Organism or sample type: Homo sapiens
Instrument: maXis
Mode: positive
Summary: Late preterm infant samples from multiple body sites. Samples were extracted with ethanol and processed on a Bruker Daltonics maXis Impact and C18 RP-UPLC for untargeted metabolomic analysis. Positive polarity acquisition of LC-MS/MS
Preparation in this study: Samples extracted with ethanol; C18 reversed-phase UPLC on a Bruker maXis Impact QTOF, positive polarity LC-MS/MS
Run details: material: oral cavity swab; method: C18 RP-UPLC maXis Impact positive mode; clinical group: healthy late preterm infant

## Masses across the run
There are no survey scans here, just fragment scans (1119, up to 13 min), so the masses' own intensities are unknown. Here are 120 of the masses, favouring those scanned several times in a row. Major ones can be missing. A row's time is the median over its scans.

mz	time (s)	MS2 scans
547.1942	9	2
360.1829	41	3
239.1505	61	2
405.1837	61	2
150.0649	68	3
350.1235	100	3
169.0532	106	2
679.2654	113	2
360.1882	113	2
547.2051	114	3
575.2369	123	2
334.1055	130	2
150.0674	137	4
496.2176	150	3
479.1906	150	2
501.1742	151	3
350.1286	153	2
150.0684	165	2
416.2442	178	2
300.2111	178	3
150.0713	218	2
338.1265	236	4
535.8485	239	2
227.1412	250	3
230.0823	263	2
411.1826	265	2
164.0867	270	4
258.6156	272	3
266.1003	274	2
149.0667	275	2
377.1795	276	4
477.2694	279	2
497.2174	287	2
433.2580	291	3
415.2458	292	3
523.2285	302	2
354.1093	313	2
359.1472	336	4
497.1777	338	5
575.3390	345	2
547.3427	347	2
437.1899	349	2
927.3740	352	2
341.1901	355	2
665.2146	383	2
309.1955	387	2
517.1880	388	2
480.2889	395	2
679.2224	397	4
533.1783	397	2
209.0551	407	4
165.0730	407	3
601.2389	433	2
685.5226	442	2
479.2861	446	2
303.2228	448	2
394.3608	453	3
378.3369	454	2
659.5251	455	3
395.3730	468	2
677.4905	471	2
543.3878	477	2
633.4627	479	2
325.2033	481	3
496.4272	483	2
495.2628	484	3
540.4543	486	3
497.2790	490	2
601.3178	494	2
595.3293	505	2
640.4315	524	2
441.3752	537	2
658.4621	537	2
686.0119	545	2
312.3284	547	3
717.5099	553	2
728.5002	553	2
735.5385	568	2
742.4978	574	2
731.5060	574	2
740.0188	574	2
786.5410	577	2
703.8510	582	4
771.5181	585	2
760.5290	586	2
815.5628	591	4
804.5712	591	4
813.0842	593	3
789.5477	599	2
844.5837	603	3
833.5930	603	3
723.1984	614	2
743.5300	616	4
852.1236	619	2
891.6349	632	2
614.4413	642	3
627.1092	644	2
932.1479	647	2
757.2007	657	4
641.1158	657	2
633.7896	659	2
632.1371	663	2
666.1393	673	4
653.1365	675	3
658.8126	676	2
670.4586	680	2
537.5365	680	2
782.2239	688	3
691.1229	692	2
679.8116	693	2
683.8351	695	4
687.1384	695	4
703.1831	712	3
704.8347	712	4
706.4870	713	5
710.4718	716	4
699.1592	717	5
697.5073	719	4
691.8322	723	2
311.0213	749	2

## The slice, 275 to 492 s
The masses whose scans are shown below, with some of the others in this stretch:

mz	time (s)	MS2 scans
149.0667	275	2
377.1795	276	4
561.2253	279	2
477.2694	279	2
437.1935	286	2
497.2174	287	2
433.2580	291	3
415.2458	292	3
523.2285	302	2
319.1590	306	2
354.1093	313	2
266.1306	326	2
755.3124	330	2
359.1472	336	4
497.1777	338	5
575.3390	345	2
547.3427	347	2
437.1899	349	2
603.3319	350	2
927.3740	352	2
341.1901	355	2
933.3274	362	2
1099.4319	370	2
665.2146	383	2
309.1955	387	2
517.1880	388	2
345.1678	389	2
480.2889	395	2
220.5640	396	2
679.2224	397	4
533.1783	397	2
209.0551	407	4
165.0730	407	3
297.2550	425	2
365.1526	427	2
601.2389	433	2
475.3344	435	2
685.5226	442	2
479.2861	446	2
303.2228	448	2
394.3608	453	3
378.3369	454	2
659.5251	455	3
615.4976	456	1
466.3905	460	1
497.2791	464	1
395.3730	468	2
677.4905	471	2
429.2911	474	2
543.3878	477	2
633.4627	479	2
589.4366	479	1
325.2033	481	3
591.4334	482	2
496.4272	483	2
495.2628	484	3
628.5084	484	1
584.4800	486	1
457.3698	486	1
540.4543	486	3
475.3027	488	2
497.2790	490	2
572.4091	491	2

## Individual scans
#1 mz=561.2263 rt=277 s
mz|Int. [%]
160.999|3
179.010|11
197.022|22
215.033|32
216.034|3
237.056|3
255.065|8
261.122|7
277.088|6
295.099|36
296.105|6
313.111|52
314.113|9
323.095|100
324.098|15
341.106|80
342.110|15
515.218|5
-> Candidate ion formulas, none certain: C28H37N2O8S+ 0.18; C31H33N2O8+ 0.09.

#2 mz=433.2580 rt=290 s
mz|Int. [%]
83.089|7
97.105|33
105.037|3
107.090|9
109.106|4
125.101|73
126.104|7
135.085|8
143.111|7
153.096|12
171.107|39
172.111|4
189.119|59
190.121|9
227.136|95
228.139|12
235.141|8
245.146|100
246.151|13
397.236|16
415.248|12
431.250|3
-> Losses from the precursor: H2O to 415.248, 2 H2O to 397.236.

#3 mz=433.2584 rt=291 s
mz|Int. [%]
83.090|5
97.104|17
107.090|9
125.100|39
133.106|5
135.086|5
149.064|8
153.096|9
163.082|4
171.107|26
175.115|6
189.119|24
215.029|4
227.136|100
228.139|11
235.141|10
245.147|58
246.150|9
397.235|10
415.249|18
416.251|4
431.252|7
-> Losses from the precursor: H2O to 415.249, 2 H2O to 397.235.

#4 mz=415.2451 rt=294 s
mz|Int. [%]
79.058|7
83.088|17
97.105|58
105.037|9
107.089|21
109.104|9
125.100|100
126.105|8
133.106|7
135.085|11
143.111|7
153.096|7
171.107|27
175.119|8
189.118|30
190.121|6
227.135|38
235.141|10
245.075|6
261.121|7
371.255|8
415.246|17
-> Ion formula probably C23H36NaO5+. Another ion of the same compound would help confirm this. Some main peaks are unassigned, so the spectrum may be mixed.

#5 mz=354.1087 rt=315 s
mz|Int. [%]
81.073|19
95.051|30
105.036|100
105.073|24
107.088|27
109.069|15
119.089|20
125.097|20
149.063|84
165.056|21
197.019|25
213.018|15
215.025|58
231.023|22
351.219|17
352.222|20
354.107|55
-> Level 4: C16H18F2N3O2S+.
Fragment ions:
  105.073 = C5H13S+
  107.088 = C5H12FO+
  119.089 = C6H15S+
  125.097 = C8H13O+
  149.063 = C6H13O2S+
  165.056 = C7H11F2S+
  231.023 = C11H7N2O2S+
  354.107 = C16H18F2N3O2S+ precursor

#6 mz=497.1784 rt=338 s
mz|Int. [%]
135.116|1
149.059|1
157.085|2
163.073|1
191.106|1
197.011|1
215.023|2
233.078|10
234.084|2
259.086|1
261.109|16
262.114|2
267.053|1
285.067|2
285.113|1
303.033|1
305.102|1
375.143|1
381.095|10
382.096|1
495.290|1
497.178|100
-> Ion C25H30NaO9+, likely [M+Na]+ of C25H30O9; structure open.
Fragment ions:
  163.073 = C8H12NaO2+
  197.011 = C8H5O6+
  233.078 = C11H14NaO4+
  261.109 = C13H18NaO4+
  267.053 = C12H11O7+
  381.095 = C19H18NaO7+
  497.178 = C25H30NaO9+ precursor

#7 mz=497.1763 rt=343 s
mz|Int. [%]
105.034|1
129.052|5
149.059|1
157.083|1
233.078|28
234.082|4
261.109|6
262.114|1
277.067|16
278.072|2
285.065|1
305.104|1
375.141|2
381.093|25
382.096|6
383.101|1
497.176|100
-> Ion C25H30NaO9+, likely [M+Na]+ of C25H30O9; structure open.
Fragment ions:
  105.034 = C7H5O+
  129.052 = C4H10NaO3+
  233.078 = C11H14NaO4+
  261.109 = C13H18NaO4+
  277.067 = C12H14NaO6+
  381.093 = C19H18NaO7+
  497.176 = C25H30NaO9+ precursor

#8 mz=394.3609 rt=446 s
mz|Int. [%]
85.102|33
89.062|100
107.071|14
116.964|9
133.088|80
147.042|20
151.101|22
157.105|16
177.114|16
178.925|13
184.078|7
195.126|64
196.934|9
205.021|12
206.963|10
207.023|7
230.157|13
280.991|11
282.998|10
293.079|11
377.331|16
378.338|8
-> Low-mass fragments fit 89.062 C4H9O2+, 85.102 C6H13+. Often a marker: 89.062 (polyethylene glycol unit); isomers are possible.

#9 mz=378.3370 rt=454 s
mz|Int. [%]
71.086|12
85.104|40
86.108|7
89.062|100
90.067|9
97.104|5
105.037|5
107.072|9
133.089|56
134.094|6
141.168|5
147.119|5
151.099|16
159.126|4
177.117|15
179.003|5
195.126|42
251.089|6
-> Low-mass fragments fit 89.062 C4H9O2+, 71.086 C5H11+. Often a marker: 89.062 (polyethylene glycol unit); isomers are possible.

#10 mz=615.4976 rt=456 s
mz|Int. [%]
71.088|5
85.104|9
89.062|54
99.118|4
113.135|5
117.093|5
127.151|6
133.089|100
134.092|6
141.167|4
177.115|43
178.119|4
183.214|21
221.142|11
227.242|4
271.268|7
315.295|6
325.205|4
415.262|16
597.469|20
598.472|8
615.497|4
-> Low-mass fragments fit 117.093 C6H13O2+, 89.062 C4H9O2+. Often a marker: 89.062 (polyethylene glycol unit); isomers are possible.

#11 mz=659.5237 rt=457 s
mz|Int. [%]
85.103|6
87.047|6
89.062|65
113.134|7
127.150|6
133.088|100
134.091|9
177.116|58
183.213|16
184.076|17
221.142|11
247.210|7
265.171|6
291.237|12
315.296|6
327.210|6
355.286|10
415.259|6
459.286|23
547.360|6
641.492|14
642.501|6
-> Ion formula probably C39H72NaO6+.
Fragment ions:
  85.103 = C6H13+
  113.134 = C8H17+
  183.213 = C13H27+

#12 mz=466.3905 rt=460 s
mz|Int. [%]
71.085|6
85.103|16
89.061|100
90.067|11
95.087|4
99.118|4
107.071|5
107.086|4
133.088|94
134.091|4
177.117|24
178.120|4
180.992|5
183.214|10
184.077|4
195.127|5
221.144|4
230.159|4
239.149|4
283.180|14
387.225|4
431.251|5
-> Low-mass fragments fit 89.061 C4H9O2+, 85.103 C6H13+, 71.085 C5H11+. Often a marker: 89.061 (polyethylene glycol unit); isomers are possible.

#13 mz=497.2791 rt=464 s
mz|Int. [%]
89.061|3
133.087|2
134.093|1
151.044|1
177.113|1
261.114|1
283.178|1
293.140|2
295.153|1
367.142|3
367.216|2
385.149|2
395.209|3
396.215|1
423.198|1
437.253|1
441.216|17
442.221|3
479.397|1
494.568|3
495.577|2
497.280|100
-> Losses from the precursor: C4H8 to 441.216. Low-mass fragments fit 89.061 C4H9O2+. Often a marker: 89.061 (polyethylene glycol unit); isomers are possible.

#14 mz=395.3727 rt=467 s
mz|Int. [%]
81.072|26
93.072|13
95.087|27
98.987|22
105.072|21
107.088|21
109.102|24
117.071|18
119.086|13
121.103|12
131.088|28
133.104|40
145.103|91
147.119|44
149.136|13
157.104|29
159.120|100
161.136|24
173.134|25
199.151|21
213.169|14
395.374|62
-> Low-mass fragments fit 109.102 C8H13+, 95.087 C7H11+, 93.072 C7H9+, 81.072 C6H9+.

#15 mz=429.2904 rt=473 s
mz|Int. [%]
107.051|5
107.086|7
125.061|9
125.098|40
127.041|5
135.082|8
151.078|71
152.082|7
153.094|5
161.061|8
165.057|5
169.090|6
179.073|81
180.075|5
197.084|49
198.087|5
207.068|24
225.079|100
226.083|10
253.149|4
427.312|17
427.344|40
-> Ion formula probably C23H41O7+. This scan alone may not settle the call. Some main peaks are unassigned, so the spectrum may be mixed.

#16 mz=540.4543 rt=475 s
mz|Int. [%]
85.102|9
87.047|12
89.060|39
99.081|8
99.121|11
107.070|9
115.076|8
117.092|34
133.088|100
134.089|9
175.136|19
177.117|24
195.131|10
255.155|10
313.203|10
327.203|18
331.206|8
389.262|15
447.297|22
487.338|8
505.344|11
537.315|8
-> Ion formula probably C28H62NO8+. This scan alone may not settle the call.
Fragment ions:
  85.102 = C6H13+
  99.081 = C6H11O+
  107.070 = C4H11O3+
  115.076 = C6H11O2+
  117.092 = C6H13O2+
  327.203 = C14H31O8+

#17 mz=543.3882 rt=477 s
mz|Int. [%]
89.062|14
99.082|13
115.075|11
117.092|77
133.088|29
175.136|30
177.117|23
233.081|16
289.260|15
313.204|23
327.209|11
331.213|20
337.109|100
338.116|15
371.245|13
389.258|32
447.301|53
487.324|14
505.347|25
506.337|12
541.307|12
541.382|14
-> Losses from the precursor: C4H8 to 487.324. Low-mass fragments fit 99.082 C6H11O+.

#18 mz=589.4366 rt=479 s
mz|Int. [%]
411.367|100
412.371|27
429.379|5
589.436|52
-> Ion formula probably C30H62NaO9+. Another ion of the same compound would help confirm this.

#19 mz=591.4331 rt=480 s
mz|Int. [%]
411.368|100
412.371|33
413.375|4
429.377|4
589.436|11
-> Ion formula probably C35H59O7+. This scan alone may not settle the call.
Candidates for C35H58O7 [M+H]+, with the chance of each:
  CCC(CCC(C)C1CCC2C3C(=O)C=C4CC(OC5OC(CO)C(O)C(O)C5O)CCC4(C)C3CCC12C)C(C)C, p=30%
  other, p=70%
Fragment ions:
  411.368 = C29H47O+

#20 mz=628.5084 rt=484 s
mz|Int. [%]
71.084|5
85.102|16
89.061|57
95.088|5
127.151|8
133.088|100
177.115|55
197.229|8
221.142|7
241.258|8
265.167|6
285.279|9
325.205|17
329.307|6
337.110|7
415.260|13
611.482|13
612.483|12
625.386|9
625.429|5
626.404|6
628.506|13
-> Losses from the precursor: NH3 to 611.482. Low-mass fragments fit 89.061 C4H9O2+, 85.102 C6H13+, 71.084 C5H11+. Often a marker: 89.061 (polyethylene glycol unit); isomers are possible.

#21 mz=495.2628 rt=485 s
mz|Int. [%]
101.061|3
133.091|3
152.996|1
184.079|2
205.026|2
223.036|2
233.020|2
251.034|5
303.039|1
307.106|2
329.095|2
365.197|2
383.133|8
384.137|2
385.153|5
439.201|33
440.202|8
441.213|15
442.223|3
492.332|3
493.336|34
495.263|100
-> Ion formula probably C30H40O4P+. This scan alone may not settle the call.

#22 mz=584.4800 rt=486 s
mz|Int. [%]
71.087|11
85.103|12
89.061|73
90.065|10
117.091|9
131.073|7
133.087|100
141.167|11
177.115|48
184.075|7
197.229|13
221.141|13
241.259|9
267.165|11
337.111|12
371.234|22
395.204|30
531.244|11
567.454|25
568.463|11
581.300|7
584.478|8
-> Ion formula probably C30H66NO9+. This scan alone may not settle the call.
Fragment ions:
  71.087 = C5H11+
  85.103 = C6H13+
  89.061 = C4H9O2+
  117.091 = C6H13O2+
  133.087 = C6H13O3+
  197.229 = C14H29+
  221.141 = C10H21O5+
  567.454 = C30H63O9+ (loss of NH3)
  584.478 = C30H66NO9+ precursor

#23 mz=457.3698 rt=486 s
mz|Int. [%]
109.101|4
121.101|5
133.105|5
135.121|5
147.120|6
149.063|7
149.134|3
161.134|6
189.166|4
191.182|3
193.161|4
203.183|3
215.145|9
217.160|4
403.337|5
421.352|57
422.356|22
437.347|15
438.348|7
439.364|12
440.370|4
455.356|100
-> Losses from the precursor: 2 H2O to 421.352. Candidate ion formulas, none certain: C30H49O3+ 0.50.

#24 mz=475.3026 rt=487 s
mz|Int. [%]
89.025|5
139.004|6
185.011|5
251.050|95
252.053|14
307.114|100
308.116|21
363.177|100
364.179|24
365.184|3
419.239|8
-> Ion C28H44O4P+, likely [M+H]+ of C28H43O4P; structure open.
Fragment ions:
  307.114 = C16H20O4P+
  363.177 = C20H28O4P+
  419.239 = C24H36O4P+ (loss of C4H8)

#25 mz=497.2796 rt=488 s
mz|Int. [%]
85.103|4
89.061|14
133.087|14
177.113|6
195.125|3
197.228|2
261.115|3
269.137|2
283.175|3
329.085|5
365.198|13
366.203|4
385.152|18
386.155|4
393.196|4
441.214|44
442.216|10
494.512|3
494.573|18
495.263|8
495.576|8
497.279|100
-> Ion C24H41N4O5S+, likely [M+H]+ of C24H40N4O5S; structure open. This scan alone may not settle the call.
Candidates for C24H40N4O5S [M+H]+, with the chance of each:
  Cc1c(C)c(S(=O)(=O)NC(N)=NCCCC(N)C(=O)OC(C)(C)C)c(C)c2c1OC(C)(C)CC2, p=35%
  Cc1c(C)c(S(=O)(=O)NC(N)=NCCCCNC(=O)OC(C)(C)C)c(C)c2c1OC(C)(C)CC2, p=4%
  other, p=61%
Fragment ions:
  85.103 = C6H13+
  197.228 = C14H29+
  385.152 = C16H25N4O5S+
  393.196 = C19H29N4O3S+
  441.214 = C20H33N4O5S+ (loss of C4H8)
  497.279 = C24H41N4O5S+ precursor

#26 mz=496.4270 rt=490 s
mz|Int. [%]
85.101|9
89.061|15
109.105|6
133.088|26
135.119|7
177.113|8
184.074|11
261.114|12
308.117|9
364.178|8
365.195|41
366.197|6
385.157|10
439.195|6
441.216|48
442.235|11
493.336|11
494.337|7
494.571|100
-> Ion formula probably C26H58NO7+. This scan alone may not settle the call. Some main peaks are unassigned, so the spectrum may be mixed.

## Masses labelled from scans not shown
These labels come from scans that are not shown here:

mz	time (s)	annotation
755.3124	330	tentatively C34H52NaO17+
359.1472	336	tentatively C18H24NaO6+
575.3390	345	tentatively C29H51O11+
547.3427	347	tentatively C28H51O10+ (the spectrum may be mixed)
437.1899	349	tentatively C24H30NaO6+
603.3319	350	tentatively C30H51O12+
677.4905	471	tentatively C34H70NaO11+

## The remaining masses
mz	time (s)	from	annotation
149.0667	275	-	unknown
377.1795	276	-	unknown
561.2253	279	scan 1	unknown
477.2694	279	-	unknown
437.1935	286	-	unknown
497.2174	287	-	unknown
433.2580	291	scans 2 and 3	unknown
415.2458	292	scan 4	tentatively C23H36NaO5+ (the spectrum may be mixed)
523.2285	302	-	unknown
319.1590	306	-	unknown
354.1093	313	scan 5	C16H18F2N3O2S+
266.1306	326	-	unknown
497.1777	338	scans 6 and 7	probably C25H30O9 [M+Na]+
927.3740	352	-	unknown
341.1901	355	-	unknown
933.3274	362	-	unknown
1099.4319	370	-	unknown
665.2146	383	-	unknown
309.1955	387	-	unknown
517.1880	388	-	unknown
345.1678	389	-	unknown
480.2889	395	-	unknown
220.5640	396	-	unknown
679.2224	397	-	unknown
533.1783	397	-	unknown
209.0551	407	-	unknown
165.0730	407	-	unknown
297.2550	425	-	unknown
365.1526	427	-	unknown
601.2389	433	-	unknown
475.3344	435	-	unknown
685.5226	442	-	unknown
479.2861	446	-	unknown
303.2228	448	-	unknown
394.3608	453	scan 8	unknown
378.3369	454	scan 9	unknown
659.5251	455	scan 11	tentatively C39H72NaO6+
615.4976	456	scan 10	unknown
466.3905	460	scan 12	unknown
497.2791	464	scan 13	unknown
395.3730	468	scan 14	unknown
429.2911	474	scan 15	tentatively C23H41O7+ (the spectrum may be mixed)
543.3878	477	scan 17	unknown
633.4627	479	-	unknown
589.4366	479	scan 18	tentatively C30H62NaO9+
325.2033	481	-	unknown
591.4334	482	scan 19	tentatively C35H59O7+
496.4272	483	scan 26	tentatively C26H58NO7+ (the spectrum may be mixed)
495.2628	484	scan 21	tentatively C30H40O4P+
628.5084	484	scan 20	unknown
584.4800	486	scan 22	tentatively C30H66NO9+
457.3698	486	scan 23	unknown
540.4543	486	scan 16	tentatively C28H62NO8+
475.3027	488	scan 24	probably C28H43O4P [M+H]+
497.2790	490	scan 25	probably C24H40N4O5S [M+H]+
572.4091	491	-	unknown